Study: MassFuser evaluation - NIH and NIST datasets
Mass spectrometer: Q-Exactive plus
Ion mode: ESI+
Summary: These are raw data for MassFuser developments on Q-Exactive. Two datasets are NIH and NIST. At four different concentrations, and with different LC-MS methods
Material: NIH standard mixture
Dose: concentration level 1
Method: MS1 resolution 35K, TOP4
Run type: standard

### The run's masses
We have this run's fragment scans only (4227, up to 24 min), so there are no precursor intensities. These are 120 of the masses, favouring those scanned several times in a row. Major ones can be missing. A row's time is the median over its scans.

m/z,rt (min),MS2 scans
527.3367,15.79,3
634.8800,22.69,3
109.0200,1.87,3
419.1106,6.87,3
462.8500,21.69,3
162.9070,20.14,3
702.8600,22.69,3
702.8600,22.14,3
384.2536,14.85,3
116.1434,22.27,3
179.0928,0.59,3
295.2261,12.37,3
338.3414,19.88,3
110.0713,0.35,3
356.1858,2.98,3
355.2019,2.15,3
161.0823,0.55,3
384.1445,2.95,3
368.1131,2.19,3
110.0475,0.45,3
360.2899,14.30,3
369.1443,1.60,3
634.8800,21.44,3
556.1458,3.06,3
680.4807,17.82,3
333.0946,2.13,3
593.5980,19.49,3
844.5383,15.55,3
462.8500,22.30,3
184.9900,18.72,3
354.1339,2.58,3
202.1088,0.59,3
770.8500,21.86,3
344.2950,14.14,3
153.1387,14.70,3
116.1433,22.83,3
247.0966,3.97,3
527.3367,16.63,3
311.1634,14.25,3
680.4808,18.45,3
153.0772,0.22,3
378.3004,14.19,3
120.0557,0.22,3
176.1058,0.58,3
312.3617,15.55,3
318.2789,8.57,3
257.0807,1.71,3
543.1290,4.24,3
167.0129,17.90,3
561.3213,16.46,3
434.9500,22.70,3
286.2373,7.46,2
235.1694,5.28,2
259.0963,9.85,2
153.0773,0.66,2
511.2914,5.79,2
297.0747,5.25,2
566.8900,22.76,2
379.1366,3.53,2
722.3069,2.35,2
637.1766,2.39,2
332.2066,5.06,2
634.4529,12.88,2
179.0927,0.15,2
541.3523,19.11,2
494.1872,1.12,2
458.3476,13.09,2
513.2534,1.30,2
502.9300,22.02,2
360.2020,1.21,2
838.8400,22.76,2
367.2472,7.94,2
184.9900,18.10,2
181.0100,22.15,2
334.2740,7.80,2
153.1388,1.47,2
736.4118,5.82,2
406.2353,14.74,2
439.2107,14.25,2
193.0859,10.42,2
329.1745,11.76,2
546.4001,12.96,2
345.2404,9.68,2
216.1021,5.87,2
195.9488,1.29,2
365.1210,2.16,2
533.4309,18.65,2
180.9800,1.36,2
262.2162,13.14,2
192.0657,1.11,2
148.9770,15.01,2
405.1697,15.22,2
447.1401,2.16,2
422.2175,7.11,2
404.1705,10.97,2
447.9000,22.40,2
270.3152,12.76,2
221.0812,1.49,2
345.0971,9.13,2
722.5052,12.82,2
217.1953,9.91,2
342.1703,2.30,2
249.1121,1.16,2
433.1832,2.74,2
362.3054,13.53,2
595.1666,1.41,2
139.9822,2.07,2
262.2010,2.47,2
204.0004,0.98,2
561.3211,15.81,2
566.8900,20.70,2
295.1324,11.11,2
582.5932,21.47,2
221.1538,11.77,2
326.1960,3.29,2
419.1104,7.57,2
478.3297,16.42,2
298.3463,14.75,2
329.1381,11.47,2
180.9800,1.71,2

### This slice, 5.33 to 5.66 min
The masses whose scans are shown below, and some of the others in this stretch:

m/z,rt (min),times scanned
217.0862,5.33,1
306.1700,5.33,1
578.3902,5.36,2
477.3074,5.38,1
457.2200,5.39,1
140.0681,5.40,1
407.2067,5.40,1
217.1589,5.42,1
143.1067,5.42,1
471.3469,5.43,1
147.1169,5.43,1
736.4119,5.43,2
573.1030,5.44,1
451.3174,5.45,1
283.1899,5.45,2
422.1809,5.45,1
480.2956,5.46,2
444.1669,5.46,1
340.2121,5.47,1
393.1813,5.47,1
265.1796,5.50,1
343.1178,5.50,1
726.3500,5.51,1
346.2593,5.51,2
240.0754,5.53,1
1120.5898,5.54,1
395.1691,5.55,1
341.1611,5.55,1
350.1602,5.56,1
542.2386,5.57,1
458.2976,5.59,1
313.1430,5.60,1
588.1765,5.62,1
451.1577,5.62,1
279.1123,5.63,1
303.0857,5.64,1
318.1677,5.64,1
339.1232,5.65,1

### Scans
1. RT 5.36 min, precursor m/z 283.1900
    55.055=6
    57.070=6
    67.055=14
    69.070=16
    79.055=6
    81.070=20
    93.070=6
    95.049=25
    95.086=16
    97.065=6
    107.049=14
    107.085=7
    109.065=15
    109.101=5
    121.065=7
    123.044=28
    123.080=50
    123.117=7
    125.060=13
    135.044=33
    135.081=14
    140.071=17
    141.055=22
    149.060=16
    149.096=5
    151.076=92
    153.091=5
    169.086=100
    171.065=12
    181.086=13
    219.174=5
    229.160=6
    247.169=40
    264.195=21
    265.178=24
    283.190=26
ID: Composition C16H27O4+; not identified further. (p = 1.00).
Assigned peaks: 55.055: C4H7+ | 57.070: C4H9+ | 67.055: C5H7+ | 69.070: C5H9+ | 79.055: C6H7+ | 81.070: C6H9+ | 93.070: C7H9+ | 95.049: C6H7O+ | 95.086: C7H11+ | 97.065: C6H9O+ | 107.049: C7H7O+ | 107.085: C8H11+ | 109.065: C7H9O+ | 109.101: C8H13+ | 121.065: C8H9O+ | 123.044: C7H7O2+ | 123.080: C8H11O+ | 123.117: C9H15+ | 125.060: C7H9O2+ | 135.044: C8H7O2+ | 135.081: C9H11O+ | 141.055: C7H9O3+ | 149.060: C9H9O2+ | 149.096: C10H13O+ | 151.076: C9H11O2+ | 153.091: C9H13O2+ | 169.086: C9H13O3+ | 171.065: C8H11O4+ | 181.086: C10H13O3+ | 219.174: C15H23O+ (CH2O2 + H2O lost) | 247.169: C16H23O2+ (2 H2O lost) | 283.190: C16H27O4+ precursor

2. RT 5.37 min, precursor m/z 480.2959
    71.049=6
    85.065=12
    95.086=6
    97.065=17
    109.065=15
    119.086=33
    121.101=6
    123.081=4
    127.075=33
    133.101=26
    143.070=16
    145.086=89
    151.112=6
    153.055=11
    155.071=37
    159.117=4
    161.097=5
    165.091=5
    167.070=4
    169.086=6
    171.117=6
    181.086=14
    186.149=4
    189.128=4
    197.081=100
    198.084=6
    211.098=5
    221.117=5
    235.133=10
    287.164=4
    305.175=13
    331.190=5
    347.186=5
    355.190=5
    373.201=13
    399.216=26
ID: Composition C26H42NO7+; not identified further. (p = 0.96).
Assigned peaks: 71.049: C4H7O+ | 85.065: C5H9O+ | 95.086: C7H11+ | 97.065: C6H9O+ | 109.065: C7H9O+ | 119.086: C9H11+ | 121.101: C9H13+ | 123.081: C8H11O+ | 127.075: C7H11O2+ | 133.101: C10H13+ | 143.070: C7H11O3+ | 145.086: C7H13O3+ | 151.112: C10H15O+ | 153.055: C8H9O3+ | 155.071: C8H11O3+ | 159.117: C12H15+ | 161.097: C11H13O+ | 165.091: C10H13O2+ | 167.070: C9H11O3+ | 169.086: C9H13O3+ | 171.117: C13H15+ | 181.086: C10H13O3+ | 186.149: C10H20NO2+ | 189.128: C13H17O+ | 197.081: C10H13O4+ | 221.117: C13H17O3+ | 235.133: C14H19O3+ | 287.164: C18H23O3+ | 305.175: C18H25O4+ | 331.190: C20H27O4+ | 347.186: C20H27O5+ | 399.216: C24H31O5+

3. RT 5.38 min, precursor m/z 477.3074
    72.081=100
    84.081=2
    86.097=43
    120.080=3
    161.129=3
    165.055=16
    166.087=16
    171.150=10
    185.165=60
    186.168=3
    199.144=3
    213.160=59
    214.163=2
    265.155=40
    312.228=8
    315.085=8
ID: Likely formula C25H40N4O5 ([M+H]+, ion C25H41N4O5+). (p = 0.98). Likely class: Polypeptides.
Structure candidates for C25H40N4O5 [M+H]+, most likely first: CCC(C)C(N)C(=O)NC(C(=O)NC(C(=O)NC(Cc1ccccc1)C(=O)O)C(C)C)C(C)C (in silico) 0.19 | CC(C)CC(N)C(=O)NC(C(=O)NC(C(=O)NC(Cc1ccccc1)C(=O)O)C(C)C)C(C)C (in silico) 0.03 | other 0.78
Assigned peaks: 72.081: C4H10N+ | 86.097: C5H12N+ | 165.055: C9H9O3+ | 166.087: C9H12NO2+ | 171.150: C9H19N2O+ | 185.165: C10H21N2O+ | 213.160: C11H21N2O2+ | 265.155: C14H21N2O3+ | 312.228: C16H30N3O3+

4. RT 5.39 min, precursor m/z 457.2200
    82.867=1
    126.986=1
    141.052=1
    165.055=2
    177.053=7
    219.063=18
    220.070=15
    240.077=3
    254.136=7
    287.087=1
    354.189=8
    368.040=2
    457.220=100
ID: Likely formula C24H34O7 ([M+Na]+, ion C24H34NaO7+). (p = 0.98).
Structure candidates for C24H34O7 [M+Na]+, most likely first: Penicyrone B, COc1c(C)c(C(C)(O)C=C(C)C(O)C(C)=CC2(C)OC(C)C3(C)OC23)oc(=O)c1C 0.18 | Verrucosidinol, COc1c(C)c(C(C)(O)C(O)C(C)=CC(C)=CC2(C)OC(C)C3(C)OC23)oc(=O)c1C 0.11 | other 0.71
Assigned peaks: 141.052: C5H10NaO3+ | 165.055: C9H9O3+ | 177.053: C8H10NaO3+ | 219.063: C10H12NaO4+ | 220.070: C10H13NaO4+• | 240.077: C15H12O3+• | 457.220: C24H34NaO7+ precursor

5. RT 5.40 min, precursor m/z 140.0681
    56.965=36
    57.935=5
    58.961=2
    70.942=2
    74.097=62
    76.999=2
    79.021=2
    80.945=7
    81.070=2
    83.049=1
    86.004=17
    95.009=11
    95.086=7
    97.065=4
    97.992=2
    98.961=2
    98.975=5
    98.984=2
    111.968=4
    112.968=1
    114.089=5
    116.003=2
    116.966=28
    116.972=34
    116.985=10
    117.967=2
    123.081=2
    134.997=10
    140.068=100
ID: No annotation.

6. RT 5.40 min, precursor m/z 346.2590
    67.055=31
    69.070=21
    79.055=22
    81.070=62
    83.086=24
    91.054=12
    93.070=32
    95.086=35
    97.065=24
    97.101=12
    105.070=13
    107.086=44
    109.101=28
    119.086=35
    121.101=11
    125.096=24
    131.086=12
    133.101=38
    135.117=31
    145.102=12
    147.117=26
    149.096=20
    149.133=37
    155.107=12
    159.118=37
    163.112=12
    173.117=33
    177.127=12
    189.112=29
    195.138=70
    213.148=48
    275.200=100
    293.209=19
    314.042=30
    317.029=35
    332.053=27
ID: Likely formula C18H32O5 ([M+NH4]+, ion C18H36NO5+). (p = 0.97). Likely class: Fatty Acyls.
Assigned peaks: 67.055: C5H7+ | 69.070: C5H9+ | 79.055: C6H7+ | 81.070: C6H9+ | 83.086: C6H11+ | 91.054: C7H7+ | 93.070: C7H9+ | 95.086: C7H11+ | 97.065: C6H9O+ | 97.101: C7H13+ | 105.070: C8H9+ | 107.086: C8H11+ | 109.101: C8H13+ | 119.086: C9H11+ | 121.101: C9H13+ | 125.096: C8H13O+ | 131.086: C10H11+ | 133.101: C10H13+ | 135.117: C10H15+ | 145.102: C11H13+ | 147.117: C11H15+ | 149.096: C10H13O+ | 149.133: C11H17+ | 155.107: C9H15O2+ | 159.118: C12H15+ | 163.112: C11H15O+ | 173.117: C9H17O3+ | 177.127: C12H17O+ | 189.112: C9H17O4+ | 213.148: C12H21O3+ | 275.200: C18H27O2+

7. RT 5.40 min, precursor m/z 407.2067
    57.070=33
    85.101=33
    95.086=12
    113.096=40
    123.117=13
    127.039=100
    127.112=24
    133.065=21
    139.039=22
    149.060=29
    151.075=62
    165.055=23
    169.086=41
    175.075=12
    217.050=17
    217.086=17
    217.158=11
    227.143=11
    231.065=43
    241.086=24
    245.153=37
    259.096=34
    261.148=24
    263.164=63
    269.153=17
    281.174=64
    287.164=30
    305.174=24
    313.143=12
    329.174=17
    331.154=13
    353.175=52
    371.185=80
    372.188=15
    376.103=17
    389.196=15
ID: Likely formula C22H30O7 ([M+H]+, ion C22H31O7+). (p = 0.93).
Structure candidates for C22H30O7 [M+H]+, most likely first: Trichopsistide B, CCCCCCC1OC23CCC(O)C4(O)Oc5cc(C)oc(=O)c5C(CC1O2)C34 0.17 | other 0.83
Assigned peaks: 57.070: C4H9+ | 85.101: C6H13+ | 95.086: C7H11+ | 113.096: C7H13O+ | 123.117: C9H15+ | 127.039: C6H7O3+ | 127.112: C8H15O+ | 133.065: C9H9O+ | 139.039: C7H7O3+ | 149.060: C9H9O2+ | 151.075: C9H11O2+ | 165.055: C9H9O3+ | 169.086: C9H13O3+ | 175.075: C11H11O2+ | 217.050: C12H9O4+ | 217.086: C13H13O3+ | 217.158: C15H21O+ | 227.143: C16H19O+ | 231.065: C13H11O4+ | 245.153: C16H21O2+ | 259.096: C15H15O4+ | 261.148: C16H21O3+ | 263.164: C16H23O3+ | 269.153: C18H21O2+ | 281.174: C16H25O4+ | 287.164: C18H23O3+ | 305.174: C18H25O4+ | 313.143: C19H21O4+ | 329.174: C20H25O4+ (C2H6O3 lost) | 331.154: C19H23O5+ (C3H8O2 lost) | 353.175: C22H25O4+ (3 H2O lost) | 371.185: C22H27O5+ (2 H2O lost) | 389.196: C22H29O6+ (H2O lost)

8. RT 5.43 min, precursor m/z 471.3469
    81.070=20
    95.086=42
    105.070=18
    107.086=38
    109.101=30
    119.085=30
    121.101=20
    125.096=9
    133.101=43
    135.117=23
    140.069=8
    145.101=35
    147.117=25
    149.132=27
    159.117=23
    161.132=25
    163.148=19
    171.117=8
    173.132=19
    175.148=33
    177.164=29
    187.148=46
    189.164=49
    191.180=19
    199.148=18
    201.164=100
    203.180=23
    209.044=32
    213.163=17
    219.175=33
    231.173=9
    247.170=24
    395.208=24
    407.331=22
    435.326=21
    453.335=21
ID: Composition C30H47O4+; not identified further. (p = 1.00). Likely class: Prenol lipids.
Assigned peaks: 81.070: C6H9+ | 95.086: C7H11+ | 105.070: C8H9+ | 107.086: C8H11+ | 109.101: C8H13+ | 119.085: C9H11+ | 121.101: C9H13+ | 125.096: C8H13O+ | 133.101: C10H13+ | 135.117: C10H15+ | 145.101: C11H13+ | 147.117: C11H15+ | 149.132: C11H17+ | 159.117: C12H15+ | 161.132: C12H17+ | 163.148: C12H19+ | 171.117: C13H15+ | 173.132: C13H17+ | 175.148: C13H19+ | 177.164: C13H21+ | 187.148: C14H19+ | 189.164: C14H21+ | 191.180: C14H23+ | 199.148: C15H19+ | 201.164: C15H21+ | 203.180: C15H23+ | 213.163: C16H21+ | 219.175: C15H23O+ | 231.173: C16H23O+ | 247.170: C16H23O2+ | 407.331: C29H43O+ (CH2O2 + H2O lost) | 435.326: C30H43O2+ (2 H2O lost) | 453.335: C30H45O3+ (H2O lost)

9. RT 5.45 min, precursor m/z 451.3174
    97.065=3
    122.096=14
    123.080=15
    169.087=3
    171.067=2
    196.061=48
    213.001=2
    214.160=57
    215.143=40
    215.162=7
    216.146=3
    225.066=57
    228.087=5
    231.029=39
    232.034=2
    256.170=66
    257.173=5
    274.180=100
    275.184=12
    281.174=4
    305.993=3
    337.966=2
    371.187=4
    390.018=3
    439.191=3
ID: Low-mass fragments fit 123.080 C8H11O+, 122.096 C8H12N+.

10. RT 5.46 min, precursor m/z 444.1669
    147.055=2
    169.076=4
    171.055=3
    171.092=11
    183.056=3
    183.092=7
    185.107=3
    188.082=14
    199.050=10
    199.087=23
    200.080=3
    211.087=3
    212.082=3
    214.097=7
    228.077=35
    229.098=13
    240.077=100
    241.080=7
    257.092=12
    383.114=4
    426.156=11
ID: Likely formula C24H21N5O4 ([M+H]+, ion C24H22N5O4+). (p = 0.98). Likely class: Diazanaphthalenes.
Assigned peaks: 169.076: C11H9N2+ | 171.092: C11H11N2+ | 183.092: C12H11N2+ | 188.082: C10H10N3O+ | 199.050: C11H7N2O2+ | 199.087: C12H11N2O+ | 214.097: C12H12N3O+ | 228.077: C12H10N3O2+ | 229.098: C13H13N2O2+ | 240.077: C13H10N3O2+ | 257.092: C14H13N2O3+ | 426.156: C24H20N5O3+ (H2O lost)

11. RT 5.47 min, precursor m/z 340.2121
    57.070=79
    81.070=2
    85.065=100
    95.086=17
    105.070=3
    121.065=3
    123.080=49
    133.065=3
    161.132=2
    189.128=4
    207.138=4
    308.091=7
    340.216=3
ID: Ion formula probably C18H30NO5+. (p = 0.81).
Assigned peaks: 57.070: C4H9+ | 85.065: C5H9O+ | 95.086: C7H11+ | 123.080: C8H11O+ | 189.128: C13H17O+ | 207.138: C13H19O2+ | 340.216: C18H30NO5+ precursor

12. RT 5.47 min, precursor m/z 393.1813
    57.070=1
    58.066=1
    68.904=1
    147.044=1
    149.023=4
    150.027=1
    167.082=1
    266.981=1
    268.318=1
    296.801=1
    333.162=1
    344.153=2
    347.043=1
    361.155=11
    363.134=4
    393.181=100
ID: Tentative formulas, best first: C23H25N2O4+ 0.76. If right, neutral C23H24N2O4, [M+H]+. Assuming C23H25N2O4+: assigned ions: 363.134 C21H19N2O4+, 361.155 C22H21N2O3+, 167.082 C8H11N2O2+, 149.023 C8H5O3+, 147.044 C9H7O2+, 58.066 C3H8N+, 57.070 C4H9+. Precursor loses CH4O to 361.155.

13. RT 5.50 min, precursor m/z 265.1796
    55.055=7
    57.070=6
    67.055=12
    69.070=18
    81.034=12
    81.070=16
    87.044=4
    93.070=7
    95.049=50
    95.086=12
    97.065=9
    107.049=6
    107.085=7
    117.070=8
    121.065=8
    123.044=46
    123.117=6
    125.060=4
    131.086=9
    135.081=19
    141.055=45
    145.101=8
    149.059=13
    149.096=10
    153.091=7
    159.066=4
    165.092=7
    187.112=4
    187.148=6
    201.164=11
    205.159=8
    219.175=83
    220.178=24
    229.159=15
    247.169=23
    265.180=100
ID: Composition C16H25O3+; not identified further. (p = 1.00).
Assigned peaks: 55.055: C4H7+ | 57.070: C4H9+ | 67.055: C5H7+ | 69.070: C5H9+ | 81.034: C5H5O+ | 81.070: C6H9+ | 87.044: C4H7O2+ | 93.070: C7H9+ | 95.049: C6H7O+ | 95.086: C7H11+ | 97.065: C6H9O+ | 107.049: C7H7O+ | 107.085: C8H11+ | 117.070: C9H9+ | 121.065: C8H9O+ | 123.044: C7H7O2+ | 123.117: C9H15+ | 125.060: C7H9O2+ | 131.086: C10H11+ | 135.081: C9H11O+ | 141.055: C7H9O3+ | 145.101: C11H13+ | 149.059: C9H9O2+ | 149.096: C10H13O+ | 153.091: C9H13O2+ | 165.092: C10H13O2+ | 187.112: C13H15O+ | 187.148: C14H19+ (C2H6O3 lost) | 201.164: C15H21+ (CH2O2 + H2O lost) | 205.159: C14H21O+ (C2H4O2 lost) | 219.175: C15H23O+ (CH2O2 lost) | 229.159: C16H21O+ (2 H2O lost) | 247.169: C16H23O2+ (H2O lost) | 265.180: C16H25O3+ precursor

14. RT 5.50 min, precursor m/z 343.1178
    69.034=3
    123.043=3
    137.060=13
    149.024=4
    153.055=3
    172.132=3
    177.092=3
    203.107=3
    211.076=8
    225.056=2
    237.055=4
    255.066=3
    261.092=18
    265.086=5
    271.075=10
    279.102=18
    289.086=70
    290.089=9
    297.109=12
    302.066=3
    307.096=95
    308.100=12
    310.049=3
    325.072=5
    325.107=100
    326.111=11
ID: Ion C19H19O6+; neutral C19H18O6, RDBE 11; structure open.
Assigned peaks: 137.060: C8H9O2+ | 211.076: C14H11O2+ | 265.086: C17H13O3+ (C2H6O3 lost) | 271.075: C19H11O2+ | 279.102: C18H15O3+ (CH2O2 + H2O lost) | 289.086: C19H13O3+ (3 H2O lost) | 307.096: C19H15O4+ (2 H2O lost) | 325.107: C19H17O5+ (H2O lost)

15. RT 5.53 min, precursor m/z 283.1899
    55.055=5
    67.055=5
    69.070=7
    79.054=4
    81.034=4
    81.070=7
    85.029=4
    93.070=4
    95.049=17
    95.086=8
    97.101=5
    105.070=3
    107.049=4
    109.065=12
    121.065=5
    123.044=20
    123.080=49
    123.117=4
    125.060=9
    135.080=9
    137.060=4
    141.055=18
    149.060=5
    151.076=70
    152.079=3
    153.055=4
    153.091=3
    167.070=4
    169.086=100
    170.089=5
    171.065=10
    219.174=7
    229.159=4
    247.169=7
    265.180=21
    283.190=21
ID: Composition C16H27O4+; not identified further. (p = 1.00).
Assigned peaks: 55.055: C4H7+ | 67.055: C5H7+ | 69.070: C5H9+ | 79.054: C6H7+ | 81.034: C5H5O+ | 81.070: C6H9+ | 93.070: C7H9+ | 95.049: C6H7O+ | 95.086: C7H11+ | 97.101: C7H13+ | 109.065: C7H9O+ | 121.065: C8H9O+ | 123.044: C7H7O2+ | 123.080: C8H11O+ | 125.060: C7H9O2+ | 135.080: C9H11O+ | 141.055: C7H9O3+ | 149.060: C9H9O2+ | 151.076: C9H11O2+ | 167.070: C9H11O3+ | 169.086: C9H13O3+ | 171.065: C8H11O4+ | 219.174: C15H23O+ (CH2O2 + H2O lost) | 229.159: C16H21O+ (3 H2O lost) | 247.169: C16H23O2+ (2 H2O lost) | 265.180: C16H25O3+ (H2O lost) | 283.190: C16H27O4+ precursor

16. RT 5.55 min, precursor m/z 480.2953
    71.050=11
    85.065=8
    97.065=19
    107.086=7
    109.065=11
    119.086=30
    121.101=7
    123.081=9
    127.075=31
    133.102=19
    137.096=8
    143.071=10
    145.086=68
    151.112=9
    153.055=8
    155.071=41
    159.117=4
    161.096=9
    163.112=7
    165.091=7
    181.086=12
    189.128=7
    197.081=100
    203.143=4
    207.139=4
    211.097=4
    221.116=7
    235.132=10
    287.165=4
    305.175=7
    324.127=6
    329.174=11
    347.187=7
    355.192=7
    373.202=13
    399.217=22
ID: Composition C26H42NO7+; not identified further. (p = 0.96).
Assigned peaks: 71.050: C4H7O+ | 85.065: C5H9O+ | 97.065: C6H9O+ | 107.086: C8H11+ | 109.065: C7H9O+ | 119.086: C9H11+ | 121.101: C9H13+ | 123.081: C8H11O+ | 127.075: C7H11O2+ | 133.102: C10H13+ | 137.096: C9H13O+ | 143.071: C7H11O3+ | 145.086: C7H13O3+ | 151.112: C10H15O+ | 153.055: C8H9O3+ | 155.071: C8H11O3+ | 161.096: C11H13O+ | 163.112: C11H15O+ | 165.091: C10H13O2+ | 181.086: C10H13O3+ | 189.128: C13H17O+ | 197.081: C10H13O4+ | 203.143: C14H19O+ | 211.097: C11H15O4+ | 221.116: C13H17O3+ | 235.132: C14H19O3+ | 287.165: C18H23O3+ | 305.175: C18H25O4+ | 399.217: C24H31O5+

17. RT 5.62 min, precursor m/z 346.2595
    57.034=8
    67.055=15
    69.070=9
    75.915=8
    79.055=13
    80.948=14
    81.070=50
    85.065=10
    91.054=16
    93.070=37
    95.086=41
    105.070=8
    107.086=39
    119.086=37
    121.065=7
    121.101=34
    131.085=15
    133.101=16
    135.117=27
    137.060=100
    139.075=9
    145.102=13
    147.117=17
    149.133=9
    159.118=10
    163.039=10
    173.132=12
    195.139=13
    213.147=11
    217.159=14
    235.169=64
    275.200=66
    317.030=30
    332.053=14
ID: Likely formula C18H32O5 ([M+NH4]+, ion C18H36NO5+). (p = 0.91).
Assigned peaks: 57.034: C3H5O+ | 67.055: C5H7+ | 69.070: C5H9+ | 79.055: C6H7+ | 81.070: C6H9+ | 85.065: C5H9O+ | 91.054: C7H7+ | 93.070: C7H9+ | 95.086: C7H11+ | 105.070: C8H9+ | 107.086: C8H11+ | 119.086: C9H11+ | 121.065: C8H9O+ | 121.101: C9H13+ | 131.085: C10H11+ | 133.101: C10H13+ | 135.117: C10H15+ | 137.060: C8H9O2+ | 139.075: C8H11O2+ | 145.102: C11H13+ | 147.117: C11H15+ | 149.133: C11H17+ | 173.132: C13H17+ | 217.159: C15H21O+ | 235.169: C15H23O2+ | 275.200: C18H27O2+

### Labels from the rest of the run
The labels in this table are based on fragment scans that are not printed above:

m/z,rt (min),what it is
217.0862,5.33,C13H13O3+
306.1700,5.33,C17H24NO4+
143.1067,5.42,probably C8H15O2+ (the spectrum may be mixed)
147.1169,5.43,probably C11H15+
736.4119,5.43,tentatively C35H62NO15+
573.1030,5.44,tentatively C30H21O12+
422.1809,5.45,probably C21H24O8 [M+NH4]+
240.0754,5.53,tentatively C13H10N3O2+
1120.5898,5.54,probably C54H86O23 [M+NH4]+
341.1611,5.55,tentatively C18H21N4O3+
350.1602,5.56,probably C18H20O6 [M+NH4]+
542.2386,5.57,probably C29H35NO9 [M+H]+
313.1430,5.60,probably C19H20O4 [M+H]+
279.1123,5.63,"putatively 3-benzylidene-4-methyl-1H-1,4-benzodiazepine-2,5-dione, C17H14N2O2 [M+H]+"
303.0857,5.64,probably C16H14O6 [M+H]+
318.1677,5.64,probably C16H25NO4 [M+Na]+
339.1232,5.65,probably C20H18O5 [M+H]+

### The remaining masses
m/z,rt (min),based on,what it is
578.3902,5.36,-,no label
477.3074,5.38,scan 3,probably C25H40N4O5 [M+H]+
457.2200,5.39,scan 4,probably C24H34O7 [M+Na]+
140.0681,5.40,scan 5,no label
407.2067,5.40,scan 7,probably C22H30O7 [M+H]+
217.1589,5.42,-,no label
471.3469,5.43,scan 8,C30H47O4+
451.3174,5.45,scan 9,no label
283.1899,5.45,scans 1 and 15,C16H27O4+
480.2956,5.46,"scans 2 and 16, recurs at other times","C26H42NO7+ (perhaps background, or a peak's tail)"
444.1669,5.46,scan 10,probably C24H21N5O4 [M+H]+
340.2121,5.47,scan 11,tentatively C18H30NO5+
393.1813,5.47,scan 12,no label
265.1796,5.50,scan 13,C16H25O3+
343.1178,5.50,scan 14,C19H19O6+
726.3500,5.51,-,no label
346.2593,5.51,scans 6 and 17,probably C18H32O5 [M+NH4]+
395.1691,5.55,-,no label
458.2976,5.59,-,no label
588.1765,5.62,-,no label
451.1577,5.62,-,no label